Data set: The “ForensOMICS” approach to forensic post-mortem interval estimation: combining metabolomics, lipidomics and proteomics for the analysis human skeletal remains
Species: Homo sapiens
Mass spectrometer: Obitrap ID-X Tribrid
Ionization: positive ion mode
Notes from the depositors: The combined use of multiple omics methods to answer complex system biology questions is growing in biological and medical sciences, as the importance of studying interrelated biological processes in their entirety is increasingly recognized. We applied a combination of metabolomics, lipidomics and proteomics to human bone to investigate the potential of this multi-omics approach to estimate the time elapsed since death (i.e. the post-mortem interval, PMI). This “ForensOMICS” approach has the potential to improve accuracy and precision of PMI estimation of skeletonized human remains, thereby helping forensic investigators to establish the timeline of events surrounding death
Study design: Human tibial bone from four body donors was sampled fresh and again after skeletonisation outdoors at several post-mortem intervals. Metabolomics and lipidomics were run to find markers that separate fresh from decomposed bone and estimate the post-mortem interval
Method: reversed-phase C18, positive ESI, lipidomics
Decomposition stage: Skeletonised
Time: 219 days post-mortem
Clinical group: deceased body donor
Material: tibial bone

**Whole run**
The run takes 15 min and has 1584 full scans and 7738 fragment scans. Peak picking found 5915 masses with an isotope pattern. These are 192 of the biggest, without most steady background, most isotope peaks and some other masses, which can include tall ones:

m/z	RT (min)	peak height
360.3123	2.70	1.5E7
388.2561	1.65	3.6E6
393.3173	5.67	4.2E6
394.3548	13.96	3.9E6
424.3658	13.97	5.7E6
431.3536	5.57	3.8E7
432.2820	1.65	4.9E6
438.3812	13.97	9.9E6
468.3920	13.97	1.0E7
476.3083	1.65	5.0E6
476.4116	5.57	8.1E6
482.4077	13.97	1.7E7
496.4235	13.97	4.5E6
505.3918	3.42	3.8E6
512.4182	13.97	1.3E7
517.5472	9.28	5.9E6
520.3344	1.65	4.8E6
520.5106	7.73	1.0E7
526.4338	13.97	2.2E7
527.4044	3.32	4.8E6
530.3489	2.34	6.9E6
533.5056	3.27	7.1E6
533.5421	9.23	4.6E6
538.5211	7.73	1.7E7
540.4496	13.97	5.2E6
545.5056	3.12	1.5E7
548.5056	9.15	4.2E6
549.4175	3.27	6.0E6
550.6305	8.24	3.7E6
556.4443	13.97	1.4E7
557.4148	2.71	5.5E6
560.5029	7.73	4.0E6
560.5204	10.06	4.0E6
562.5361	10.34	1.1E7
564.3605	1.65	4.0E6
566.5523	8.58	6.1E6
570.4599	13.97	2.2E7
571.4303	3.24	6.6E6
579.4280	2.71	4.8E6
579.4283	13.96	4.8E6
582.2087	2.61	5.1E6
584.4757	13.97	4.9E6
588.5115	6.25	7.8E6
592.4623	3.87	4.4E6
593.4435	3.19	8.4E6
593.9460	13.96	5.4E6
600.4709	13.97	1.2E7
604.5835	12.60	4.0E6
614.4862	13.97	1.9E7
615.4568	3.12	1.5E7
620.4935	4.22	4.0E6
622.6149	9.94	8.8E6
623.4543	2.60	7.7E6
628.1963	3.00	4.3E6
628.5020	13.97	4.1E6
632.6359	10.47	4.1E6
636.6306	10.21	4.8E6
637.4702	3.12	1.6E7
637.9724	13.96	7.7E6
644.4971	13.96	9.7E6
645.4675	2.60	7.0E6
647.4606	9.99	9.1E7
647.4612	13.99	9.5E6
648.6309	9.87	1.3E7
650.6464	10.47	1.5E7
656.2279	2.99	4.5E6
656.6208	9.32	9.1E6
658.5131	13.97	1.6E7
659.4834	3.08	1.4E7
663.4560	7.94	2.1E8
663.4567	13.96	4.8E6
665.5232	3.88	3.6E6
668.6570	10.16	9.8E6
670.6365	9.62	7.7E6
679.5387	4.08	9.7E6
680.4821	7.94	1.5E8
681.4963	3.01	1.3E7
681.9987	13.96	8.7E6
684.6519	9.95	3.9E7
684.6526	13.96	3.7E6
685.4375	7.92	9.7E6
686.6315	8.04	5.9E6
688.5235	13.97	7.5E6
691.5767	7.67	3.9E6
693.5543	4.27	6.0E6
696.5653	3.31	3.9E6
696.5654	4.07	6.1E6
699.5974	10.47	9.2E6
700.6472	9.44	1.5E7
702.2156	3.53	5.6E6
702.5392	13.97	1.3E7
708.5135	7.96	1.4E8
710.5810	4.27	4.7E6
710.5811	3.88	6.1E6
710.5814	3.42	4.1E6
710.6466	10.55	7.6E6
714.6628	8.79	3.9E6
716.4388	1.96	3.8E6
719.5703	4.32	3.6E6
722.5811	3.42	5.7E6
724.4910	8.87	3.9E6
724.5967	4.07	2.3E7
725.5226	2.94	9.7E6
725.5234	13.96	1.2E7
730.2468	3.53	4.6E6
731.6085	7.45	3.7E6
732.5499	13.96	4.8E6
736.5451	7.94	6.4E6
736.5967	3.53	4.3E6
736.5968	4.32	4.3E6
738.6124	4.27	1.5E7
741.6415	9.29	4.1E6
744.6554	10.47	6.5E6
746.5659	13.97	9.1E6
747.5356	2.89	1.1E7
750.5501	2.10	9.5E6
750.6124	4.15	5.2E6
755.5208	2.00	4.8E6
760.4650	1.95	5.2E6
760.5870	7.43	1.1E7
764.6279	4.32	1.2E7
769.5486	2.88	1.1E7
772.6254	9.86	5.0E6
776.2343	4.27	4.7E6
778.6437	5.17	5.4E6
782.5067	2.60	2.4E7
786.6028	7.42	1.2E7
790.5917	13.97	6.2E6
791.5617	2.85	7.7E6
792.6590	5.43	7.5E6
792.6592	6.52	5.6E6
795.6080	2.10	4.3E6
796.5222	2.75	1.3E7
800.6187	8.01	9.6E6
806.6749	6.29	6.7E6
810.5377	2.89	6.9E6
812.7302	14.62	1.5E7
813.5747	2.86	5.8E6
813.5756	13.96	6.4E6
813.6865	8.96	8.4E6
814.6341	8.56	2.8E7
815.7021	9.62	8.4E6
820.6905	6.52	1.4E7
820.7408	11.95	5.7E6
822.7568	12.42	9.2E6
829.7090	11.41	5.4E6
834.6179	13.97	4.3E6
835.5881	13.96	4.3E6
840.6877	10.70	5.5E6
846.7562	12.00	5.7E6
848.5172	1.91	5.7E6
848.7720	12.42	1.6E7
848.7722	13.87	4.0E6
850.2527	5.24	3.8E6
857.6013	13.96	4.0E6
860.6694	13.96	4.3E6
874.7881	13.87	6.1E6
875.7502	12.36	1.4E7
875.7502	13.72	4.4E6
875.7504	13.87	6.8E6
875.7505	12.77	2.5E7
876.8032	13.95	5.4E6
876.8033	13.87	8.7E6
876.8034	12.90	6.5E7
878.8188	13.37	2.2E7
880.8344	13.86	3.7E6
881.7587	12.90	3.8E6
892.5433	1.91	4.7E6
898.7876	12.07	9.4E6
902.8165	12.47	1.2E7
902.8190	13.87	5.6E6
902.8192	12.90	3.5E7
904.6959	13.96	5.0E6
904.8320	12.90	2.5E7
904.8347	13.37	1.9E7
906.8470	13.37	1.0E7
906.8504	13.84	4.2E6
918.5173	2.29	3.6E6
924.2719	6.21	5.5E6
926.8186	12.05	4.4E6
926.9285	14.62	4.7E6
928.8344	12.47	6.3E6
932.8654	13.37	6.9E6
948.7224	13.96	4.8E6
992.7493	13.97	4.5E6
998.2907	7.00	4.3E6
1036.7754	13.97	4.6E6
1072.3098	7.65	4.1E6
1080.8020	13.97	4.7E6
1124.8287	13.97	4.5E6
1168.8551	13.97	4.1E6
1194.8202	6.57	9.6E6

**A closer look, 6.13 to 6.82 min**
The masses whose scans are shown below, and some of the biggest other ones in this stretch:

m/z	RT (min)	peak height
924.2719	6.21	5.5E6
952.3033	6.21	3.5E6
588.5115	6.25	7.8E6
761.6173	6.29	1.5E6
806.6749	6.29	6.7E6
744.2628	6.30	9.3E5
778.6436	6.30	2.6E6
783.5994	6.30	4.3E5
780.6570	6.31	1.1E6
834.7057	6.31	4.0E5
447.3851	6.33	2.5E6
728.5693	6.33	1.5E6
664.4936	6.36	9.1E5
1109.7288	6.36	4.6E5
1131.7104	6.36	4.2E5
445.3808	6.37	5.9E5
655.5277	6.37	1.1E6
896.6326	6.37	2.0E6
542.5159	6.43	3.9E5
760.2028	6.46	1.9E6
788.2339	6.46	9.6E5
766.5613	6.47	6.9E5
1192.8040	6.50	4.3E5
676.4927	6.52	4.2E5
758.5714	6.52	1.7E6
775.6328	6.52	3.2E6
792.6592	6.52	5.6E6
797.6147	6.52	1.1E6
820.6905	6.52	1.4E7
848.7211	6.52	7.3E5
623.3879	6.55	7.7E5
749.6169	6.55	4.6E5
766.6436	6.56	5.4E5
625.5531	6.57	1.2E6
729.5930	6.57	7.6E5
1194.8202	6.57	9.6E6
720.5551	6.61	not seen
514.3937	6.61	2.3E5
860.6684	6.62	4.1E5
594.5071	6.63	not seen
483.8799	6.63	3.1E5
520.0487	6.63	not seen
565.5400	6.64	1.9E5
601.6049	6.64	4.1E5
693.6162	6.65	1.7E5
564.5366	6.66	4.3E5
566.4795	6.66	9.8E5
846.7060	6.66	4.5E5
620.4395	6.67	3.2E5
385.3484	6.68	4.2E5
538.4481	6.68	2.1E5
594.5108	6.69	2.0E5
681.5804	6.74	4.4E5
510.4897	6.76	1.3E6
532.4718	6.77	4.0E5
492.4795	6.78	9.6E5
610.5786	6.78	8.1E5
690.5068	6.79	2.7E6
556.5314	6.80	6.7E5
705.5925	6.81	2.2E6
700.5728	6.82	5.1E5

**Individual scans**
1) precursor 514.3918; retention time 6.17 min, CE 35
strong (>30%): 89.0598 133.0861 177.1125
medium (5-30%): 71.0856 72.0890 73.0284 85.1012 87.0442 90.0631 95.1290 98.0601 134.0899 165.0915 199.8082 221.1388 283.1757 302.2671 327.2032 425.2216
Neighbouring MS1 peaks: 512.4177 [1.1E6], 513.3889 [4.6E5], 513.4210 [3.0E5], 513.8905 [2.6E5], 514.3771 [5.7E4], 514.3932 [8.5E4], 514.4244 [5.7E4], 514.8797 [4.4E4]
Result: Low-mass fragments fit 165.0915 C10H13O2+, 98.0601 C5H8NO+, 89.0598 C4H9O2+, 87.0442 C4H7O2+, 85.1012 C6H13+, 73.0284 C3H5O2+, 71.0856 C5H11+. Possible markers: 89.0598 (polyethylene glycol unit). The spectrum may be mixed.

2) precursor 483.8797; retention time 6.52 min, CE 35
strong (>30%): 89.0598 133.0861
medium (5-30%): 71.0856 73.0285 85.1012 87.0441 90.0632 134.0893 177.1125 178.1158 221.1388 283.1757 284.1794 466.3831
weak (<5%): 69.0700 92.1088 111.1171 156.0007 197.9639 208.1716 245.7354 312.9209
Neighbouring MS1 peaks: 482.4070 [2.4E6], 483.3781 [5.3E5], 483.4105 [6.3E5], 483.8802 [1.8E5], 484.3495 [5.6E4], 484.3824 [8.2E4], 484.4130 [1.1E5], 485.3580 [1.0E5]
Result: Low-mass fragments fit 89.0598 C4H9O2+, 87.0441 C4H7O2+, 85.1012 C6H13+, 73.0285 C3H5O2+, 71.0856 C5H11+. Possible markers: 89.0598 (polyethylene glycol unit). The spectrum may be mixed.

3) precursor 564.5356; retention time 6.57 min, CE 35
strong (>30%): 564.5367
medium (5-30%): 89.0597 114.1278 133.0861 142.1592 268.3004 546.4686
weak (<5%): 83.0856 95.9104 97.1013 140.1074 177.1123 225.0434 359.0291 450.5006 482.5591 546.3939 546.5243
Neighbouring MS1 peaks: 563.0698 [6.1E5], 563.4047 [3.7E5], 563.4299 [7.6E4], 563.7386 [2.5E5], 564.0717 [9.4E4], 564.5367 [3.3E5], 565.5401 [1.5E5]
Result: Tentative composition C36H70NO3+.
Ranked candidates for C36H69NO3 [M+H]+: CCCCCCCCC=CCCCCCCCCNC(=O)CCCCCCCCCCCCCCCCC(=O)O (in silico) (0.14); [6-[[(Z)-octadec-9-enyl]amino]-6-oxohexyl] dodecanoate, CCCCCCCCC=CCCCCCCCCNC(=O)CCCCCOC(=O)CCCCCCCCCCC (0.03); not listed (0.83)
Annotated peaks: 83.0856 C6H11+; 97.1013 C7H13+; 114.1278 C7H16N+; 140.1074 C8H14NO+; 142.1592 C9H20N+; 268.3004 C18H38N+; 546.5243 C36H68NO2+; 564.5367 precursor

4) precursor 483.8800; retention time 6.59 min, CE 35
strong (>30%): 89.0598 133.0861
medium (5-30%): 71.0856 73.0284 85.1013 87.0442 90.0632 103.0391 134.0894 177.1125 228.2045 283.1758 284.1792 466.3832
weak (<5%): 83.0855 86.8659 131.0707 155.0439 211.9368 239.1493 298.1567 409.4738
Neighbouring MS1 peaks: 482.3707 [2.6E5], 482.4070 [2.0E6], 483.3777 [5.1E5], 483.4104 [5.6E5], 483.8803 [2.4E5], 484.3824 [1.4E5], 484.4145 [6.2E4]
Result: Low-mass fragments fit 103.0391 C4H7O3+, 89.0598 C4H9O2+, 87.0442 C4H7O2+, 85.1013 C6H13+, 73.0284 C3H5O2+, 71.0856 C5H11+. Possible markers: 89.0598 (polyethylene glycol unit). The spectrum may be mixed.

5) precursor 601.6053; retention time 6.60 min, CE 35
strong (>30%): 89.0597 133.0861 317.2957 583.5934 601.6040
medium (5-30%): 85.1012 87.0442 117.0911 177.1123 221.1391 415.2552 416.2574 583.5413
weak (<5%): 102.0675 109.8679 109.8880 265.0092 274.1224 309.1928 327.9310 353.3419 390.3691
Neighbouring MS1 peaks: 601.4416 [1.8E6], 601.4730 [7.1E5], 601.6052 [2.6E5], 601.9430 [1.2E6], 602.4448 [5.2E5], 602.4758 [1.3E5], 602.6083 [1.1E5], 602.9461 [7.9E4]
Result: Mass differences fit H2O to 583.5934. Low-mass fragments fit 117.0911 C6H13O2+, 89.0597 C4H9O2+, 87.0442 C4H7O2+, 85.1012 C6H13+. Possible markers: 89.0597 (polyethylene glycol unit). The spectrum may be mixed.

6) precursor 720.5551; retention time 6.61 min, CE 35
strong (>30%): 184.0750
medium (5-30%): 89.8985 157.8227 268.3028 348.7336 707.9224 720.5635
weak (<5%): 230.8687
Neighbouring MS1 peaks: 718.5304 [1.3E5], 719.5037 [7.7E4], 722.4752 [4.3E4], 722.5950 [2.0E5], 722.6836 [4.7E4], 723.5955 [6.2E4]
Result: phosphatidylcholine; PC 31:0; C39H78NO8P; [M+H]+.
Annotated peaks: 184.0750 C12H10NO+

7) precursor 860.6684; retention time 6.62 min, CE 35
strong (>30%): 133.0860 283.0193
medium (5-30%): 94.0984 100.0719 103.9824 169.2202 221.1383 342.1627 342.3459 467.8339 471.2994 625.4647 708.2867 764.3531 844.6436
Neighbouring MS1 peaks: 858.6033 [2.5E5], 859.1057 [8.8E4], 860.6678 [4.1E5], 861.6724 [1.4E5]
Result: Tentative composition C44H94NO14+. A better scan would help confirm this.

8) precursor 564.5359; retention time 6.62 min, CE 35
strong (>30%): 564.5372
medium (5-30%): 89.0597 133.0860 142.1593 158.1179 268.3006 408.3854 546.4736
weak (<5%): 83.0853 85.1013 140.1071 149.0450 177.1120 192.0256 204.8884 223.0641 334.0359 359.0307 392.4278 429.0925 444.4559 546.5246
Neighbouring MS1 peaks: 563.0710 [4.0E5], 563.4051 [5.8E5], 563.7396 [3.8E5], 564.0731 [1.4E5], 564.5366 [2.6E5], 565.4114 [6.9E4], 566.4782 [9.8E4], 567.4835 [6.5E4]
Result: Tentative composition C36H70NO3+.
Ranked candidates for C36H69NO3 [M+H]+: CCCCCCCCC=CCCCCCCCCNC(=O)CCCCCCCCCCCCCCCCC(=O)O (in silico) (0.14); [6-[[(Z)-octadec-9-enyl]amino]-6-oxohexyl] dodecanoate, CCCCCCCCC=CCCCCCCCCNC(=O)CCCCCOC(=O)CCCCCCCCCCC (0.03); not listed (0.83)
Annotated peaks: 83.0853 C6H11+; 85.1013 C6H13+; 140.1071 C8H14NO+; 142.1593 C9H20N+; 158.1179 C8H16NO2+; 268.3006 C18H38N+; 408.3854 C26H50NO2+; 444.4559 C31H58N+; 546.5246 C36H68NO2+; 564.5372 precursor

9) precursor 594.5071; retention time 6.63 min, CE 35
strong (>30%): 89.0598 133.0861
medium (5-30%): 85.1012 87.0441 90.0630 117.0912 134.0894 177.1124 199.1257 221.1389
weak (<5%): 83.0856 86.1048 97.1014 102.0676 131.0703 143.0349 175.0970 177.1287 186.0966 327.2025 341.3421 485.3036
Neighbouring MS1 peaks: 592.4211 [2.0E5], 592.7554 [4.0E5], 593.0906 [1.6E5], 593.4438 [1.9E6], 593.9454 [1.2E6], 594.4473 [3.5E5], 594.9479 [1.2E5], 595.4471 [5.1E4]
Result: Low-mass fragments fit 117.0912 C6H13O2+, 89.0598 C4H9O2+, 87.0441 C4H7O2+, 85.1012 C6H13+. Possible markers: 89.0598 (polyethylene glycol unit).

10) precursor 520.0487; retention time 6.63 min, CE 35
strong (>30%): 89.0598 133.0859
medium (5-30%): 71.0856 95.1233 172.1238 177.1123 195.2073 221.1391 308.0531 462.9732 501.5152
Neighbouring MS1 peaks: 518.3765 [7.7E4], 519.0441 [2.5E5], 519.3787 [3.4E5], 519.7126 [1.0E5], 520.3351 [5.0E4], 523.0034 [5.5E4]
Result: Low-mass fragments fit 89.0598 C4H9O2+, 71.0856 C5H11+. Possible markers: 89.0598 (polyethylene glycol unit).

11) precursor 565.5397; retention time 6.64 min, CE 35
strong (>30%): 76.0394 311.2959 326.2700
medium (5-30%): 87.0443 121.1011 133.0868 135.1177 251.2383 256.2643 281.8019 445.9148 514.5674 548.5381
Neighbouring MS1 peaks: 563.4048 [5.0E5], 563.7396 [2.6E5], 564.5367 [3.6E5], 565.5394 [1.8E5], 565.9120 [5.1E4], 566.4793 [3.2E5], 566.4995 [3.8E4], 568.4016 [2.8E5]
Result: Tentative composition C36H70NO3+. The selected precursor is its M+1 isotope peak.

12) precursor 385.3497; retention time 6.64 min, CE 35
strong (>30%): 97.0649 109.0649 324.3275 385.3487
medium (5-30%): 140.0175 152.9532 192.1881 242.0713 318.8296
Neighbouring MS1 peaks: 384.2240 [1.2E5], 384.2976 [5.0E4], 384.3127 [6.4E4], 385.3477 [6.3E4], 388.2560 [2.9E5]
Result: Low-mass fragments fit 109.0649 C7H9O+, 97.0649 C6H9O+.

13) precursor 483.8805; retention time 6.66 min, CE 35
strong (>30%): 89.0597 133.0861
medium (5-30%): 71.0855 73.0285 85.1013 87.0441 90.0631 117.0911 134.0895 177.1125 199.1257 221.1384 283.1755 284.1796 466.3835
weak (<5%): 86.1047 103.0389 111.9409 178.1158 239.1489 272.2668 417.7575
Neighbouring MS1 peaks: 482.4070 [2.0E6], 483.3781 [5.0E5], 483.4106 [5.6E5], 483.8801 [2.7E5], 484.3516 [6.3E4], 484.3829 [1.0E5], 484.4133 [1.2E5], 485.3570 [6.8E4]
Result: Low-mass fragments fit 117.0911 C6H13O2+, 89.0597 C4H9O2+, 87.0441 C4H7O2+, 85.1013 C6H13+, 73.0285 C3H5O2+, 71.0855 C5H11+. Possible markers: 89.0597 (polyethylene glycol unit). The spectrum may be mixed.

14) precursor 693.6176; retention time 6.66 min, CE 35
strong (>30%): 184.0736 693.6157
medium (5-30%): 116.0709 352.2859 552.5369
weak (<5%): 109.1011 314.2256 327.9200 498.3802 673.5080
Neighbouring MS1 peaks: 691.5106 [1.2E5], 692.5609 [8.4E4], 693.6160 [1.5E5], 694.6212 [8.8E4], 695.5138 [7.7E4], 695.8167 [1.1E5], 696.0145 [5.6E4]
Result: Low-mass fragments fit 116.0709 C5H10NO2+, 109.1011 C8H13+.

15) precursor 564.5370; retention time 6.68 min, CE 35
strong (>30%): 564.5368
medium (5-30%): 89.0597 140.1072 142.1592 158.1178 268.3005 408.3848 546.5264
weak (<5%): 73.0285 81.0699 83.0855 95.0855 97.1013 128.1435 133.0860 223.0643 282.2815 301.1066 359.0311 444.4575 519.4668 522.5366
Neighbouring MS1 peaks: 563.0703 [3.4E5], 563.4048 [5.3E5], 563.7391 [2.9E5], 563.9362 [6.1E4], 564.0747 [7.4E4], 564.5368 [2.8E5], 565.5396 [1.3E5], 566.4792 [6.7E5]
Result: Ion formula C36H70NO3+; adduct and structure open. A better scan would help confirm this.
Annotated peaks: 73.0285 C3H5O2+; 81.0699 C6H9+; 83.0855 C6H11+; 95.0855 C7H11+; 97.1013 C7H13+; 128.1435 C8H18N+; 140.1072 C8H14NO+; 142.1592 C9H20N+; 158.1178 C8H16NO2+; 268.3005 C18H38N+; 408.3848 C26H50NO2+; 444.4575 C31H58N+; 546.5264 C36H68NO2+; 564.5368 precursor

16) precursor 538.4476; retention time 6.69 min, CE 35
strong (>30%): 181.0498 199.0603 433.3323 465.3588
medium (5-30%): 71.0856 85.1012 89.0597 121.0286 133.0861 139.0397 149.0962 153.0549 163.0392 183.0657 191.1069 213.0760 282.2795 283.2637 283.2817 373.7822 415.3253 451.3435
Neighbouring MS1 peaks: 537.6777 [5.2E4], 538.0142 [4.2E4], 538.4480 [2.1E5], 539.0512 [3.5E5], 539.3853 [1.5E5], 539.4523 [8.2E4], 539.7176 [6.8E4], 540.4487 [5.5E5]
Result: Tentative composition C32H60NO5+. The spectrum may be mixed.
Annotated peaks: 71.0856 C5H11+; 85.1012 C6H13+; 121.0286 C7H5O2+; 139.0397 C7H7O3+; 149.0962 C10H13O+; 153.0549 C8H9O3+; 163.0392 C9H7O3+; 181.0498 C9H9O4+; 183.0657 C9H11O4+; 191.1069 C12H15O2+; 199.0603 C9H11O5+; 213.0760 C10H13O5+; 282.2795 C18H36NO+; 283.2637 C18H35O2+; 451.3435 C27H47O5+; 465.3588 C28H49O5+

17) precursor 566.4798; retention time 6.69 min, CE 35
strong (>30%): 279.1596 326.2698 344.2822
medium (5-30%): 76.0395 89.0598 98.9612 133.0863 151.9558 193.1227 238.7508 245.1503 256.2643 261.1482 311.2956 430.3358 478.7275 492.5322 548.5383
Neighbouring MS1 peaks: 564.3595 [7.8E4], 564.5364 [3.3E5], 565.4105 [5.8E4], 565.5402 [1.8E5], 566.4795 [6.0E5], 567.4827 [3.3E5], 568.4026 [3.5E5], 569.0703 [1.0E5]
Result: Tentative composition C34H64NO5+.
Annotated peaks: 76.0395 C2H6NO2+; 193.1227 C12H17O2+; 256.2643 C16H34NO+; 261.1482 C16H21O3+; 279.1596 C16H23O4+; 311.2956 C20H39O2+; 326.2698 C19H36NO3+

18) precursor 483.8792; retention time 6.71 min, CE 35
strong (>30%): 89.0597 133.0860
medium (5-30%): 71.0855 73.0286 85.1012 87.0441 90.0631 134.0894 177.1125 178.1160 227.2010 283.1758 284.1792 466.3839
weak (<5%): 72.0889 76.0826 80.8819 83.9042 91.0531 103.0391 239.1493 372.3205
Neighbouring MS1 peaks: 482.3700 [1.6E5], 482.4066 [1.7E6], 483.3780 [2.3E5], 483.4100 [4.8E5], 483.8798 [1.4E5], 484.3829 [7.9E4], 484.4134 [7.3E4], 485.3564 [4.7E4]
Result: Low-mass fragments fit 89.0597 C4H9O2+, 87.0441 C4H7O2+, 85.1012 C6H13+, 73.0286 C3H5O2+, 71.0855 C5H11+. Possible markers: 89.0597 (polyethylene glycol unit). The spectrum may be mixed.

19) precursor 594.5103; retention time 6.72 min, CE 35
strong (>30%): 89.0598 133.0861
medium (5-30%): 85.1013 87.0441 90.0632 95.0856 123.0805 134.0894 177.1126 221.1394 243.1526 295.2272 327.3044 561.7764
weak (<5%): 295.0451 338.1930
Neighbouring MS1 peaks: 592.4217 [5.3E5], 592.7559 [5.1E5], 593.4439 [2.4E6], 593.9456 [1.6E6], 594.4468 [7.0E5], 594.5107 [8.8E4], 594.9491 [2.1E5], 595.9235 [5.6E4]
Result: Ion C36H68NO5+, likely [M+NH4]+ of C36H64O5; structure open. A better scan would help confirm this. The spectrum may be mixed.
Annotated peaks: 85.1013 C6H13+; 87.0441 C4H7O2+; 95.0856 C7H11+; 123.0805 C8H11O+; 295.2272 C18H31O3+

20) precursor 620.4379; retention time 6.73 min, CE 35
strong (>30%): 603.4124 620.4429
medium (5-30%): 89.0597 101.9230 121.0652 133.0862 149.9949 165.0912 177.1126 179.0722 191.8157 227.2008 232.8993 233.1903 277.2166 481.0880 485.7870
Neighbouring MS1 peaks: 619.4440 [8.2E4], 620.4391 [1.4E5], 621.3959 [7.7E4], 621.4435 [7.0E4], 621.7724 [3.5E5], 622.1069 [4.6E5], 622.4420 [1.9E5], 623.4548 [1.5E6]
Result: Low-mass fragments fit 121.0652 C8H9O+, 89.0597 C4H9O2+. Possible markers: 89.0597 (polyethylene glycol unit).

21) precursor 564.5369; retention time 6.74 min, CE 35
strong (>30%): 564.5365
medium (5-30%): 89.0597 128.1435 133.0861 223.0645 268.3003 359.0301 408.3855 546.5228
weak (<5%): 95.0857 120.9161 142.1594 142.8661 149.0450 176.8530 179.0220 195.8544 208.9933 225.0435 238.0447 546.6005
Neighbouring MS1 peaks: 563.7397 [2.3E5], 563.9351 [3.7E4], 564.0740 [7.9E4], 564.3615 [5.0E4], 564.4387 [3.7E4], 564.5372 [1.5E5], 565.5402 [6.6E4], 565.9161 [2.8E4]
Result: Tentative composition C36H70NO3+. The spectrum may be mixed.
Ranked candidates for C36H69NO3 [M+H]+: CCCCCCCCC=CCCCCCCCCNC(=O)CCCCCCCCCCCCCCCCC(=O)O (in silico) (0.10); not listed (0.90)
Annotated peaks: 95.0857 C7H11+; 128.1435 C8H18N+; 142.1594 C9H20N+; 268.3003 C18H38N+; 408.3855 C26H50NO2+; 564.5365 precursor

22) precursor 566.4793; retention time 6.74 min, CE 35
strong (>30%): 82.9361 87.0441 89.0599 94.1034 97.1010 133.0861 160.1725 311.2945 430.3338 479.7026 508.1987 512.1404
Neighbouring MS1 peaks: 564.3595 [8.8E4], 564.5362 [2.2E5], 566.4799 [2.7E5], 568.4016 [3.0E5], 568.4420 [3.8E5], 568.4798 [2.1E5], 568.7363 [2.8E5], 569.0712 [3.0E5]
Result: Tentative composition C34H64NO5+.

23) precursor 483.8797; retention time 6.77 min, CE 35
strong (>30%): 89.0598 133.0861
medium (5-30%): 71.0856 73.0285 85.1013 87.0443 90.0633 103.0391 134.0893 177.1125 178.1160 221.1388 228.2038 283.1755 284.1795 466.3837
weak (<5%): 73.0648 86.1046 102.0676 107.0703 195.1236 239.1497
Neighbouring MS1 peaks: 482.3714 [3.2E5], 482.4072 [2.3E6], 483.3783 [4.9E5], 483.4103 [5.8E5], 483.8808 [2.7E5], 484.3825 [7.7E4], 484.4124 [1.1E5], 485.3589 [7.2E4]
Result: Low-mass fragments fit 103.0391 C4H7O3+, 89.0598 C4H9O2+, 87.0443 C4H7O2+, 85.1013 C6H13+, 73.0285 C3H5O2+, 71.0856 C5H11+. Possible markers: 89.0598 (polyethylene glycol unit). The spectrum may be mixed.

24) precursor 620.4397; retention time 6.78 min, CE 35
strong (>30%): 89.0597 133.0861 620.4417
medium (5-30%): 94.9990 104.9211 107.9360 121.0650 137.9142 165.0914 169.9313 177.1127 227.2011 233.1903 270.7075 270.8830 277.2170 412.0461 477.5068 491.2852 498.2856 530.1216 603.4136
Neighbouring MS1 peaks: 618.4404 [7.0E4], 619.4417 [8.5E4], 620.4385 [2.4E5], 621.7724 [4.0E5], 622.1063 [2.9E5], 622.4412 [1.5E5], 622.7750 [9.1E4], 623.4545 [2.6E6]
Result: Mass differences fit NH3 to 603.4136. Low-mass fragments fit 165.0914 C10H13O2+, 121.0650 C8H9O+, 89.0597 C4H9O2+. Possible markers: 89.0597 (polyethylene glycol unit).

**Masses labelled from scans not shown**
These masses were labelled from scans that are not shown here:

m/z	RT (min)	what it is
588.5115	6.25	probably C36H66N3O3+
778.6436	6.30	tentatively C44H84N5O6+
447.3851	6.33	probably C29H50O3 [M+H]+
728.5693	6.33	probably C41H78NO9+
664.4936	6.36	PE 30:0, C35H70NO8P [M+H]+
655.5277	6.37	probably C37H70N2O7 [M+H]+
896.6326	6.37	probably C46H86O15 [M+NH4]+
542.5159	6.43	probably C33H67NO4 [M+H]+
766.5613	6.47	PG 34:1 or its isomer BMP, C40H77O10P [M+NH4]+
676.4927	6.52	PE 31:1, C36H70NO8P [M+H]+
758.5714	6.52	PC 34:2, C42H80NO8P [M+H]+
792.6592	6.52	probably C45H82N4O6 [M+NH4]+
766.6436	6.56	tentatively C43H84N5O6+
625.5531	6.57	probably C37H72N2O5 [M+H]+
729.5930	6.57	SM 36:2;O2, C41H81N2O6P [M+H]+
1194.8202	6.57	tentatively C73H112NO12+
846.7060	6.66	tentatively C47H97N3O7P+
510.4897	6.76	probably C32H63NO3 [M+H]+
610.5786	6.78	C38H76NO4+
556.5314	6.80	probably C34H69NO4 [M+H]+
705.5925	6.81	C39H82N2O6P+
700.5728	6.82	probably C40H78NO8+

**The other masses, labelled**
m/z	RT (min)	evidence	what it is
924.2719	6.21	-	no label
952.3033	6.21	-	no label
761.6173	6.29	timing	probably [M+H]+ of the molecule that gives 778.6436 (tentatively C44H80N4O6)
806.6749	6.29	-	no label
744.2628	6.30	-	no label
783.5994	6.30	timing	probably [M+Na]+ of the molecule that gives 778.6436 (tentatively C44H80N4O6)
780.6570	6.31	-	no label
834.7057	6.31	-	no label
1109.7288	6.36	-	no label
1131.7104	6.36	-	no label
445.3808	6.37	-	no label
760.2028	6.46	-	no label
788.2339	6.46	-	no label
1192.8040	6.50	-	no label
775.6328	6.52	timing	probably [M+H]+ of the molecule that gives 792.6592 (C45H82N4O6)
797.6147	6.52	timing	probably [M+Na]+ of the molecule that gives 792.6592 (C45H82N4O6)
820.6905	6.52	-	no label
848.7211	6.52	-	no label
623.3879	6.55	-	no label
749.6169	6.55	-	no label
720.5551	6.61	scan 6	PC 31:0, C39H78NO8P [M+H]+ (not in the survey scan, so doubtful)
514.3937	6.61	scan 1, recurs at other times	no label (perhaps background, or a peak's tail)
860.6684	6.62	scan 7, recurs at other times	tentatively C44H94NO14+ (perhaps background, or a peak's tail)
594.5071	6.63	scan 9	no label
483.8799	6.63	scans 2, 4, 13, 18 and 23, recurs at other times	no label (perhaps background, or a peak's tail)
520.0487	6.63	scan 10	no label
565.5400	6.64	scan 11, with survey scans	probably an isotope peak of 564.5366
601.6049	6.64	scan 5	no label
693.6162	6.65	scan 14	no label
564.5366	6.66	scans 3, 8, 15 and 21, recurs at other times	tentatively C36H70NO3+ (perhaps background, or a peak's tail)
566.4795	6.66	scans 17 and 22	tentatively C34H64NO5+
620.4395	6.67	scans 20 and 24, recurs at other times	no label (perhaps background, or a peak's tail)
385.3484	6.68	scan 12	no label
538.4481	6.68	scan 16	tentatively C32H60NO5+ (the spectrum may be mixed)
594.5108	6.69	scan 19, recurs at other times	probably C36H64O5 [M+NH4]+ (the spectrum may be mixed) (perhaps background, or a peak's tail)
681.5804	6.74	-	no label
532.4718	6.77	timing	probably [M+Na]+ of the molecule that gives 510.4897 (C32H63NO3)
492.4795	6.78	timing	probably [M+H-H2O]+ of the molecule that gives 510.4897 (C32H63NO3)
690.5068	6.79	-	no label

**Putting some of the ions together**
- At 6.30 min, 3 masses probably come from one molecule, C44H80N4O6: 778.6436 [M+NH4]+, 761.6173 [M+H]+ and 783.5994 [M+Na]+.
- At 6.52 min, 3 masses probably come from one molecule, C45H82N4O6: 792.6592 [M+NH4]+, 775.6328 [M+H]+ and 797.6147 [M+Na]+.
- At 6.76 min, 3 masses probably come from one molecule, C32H63NO3: 510.4897 [M+H]+, 532.4718 [M+Na]+ and 492.4795 [M+H-H2O]+.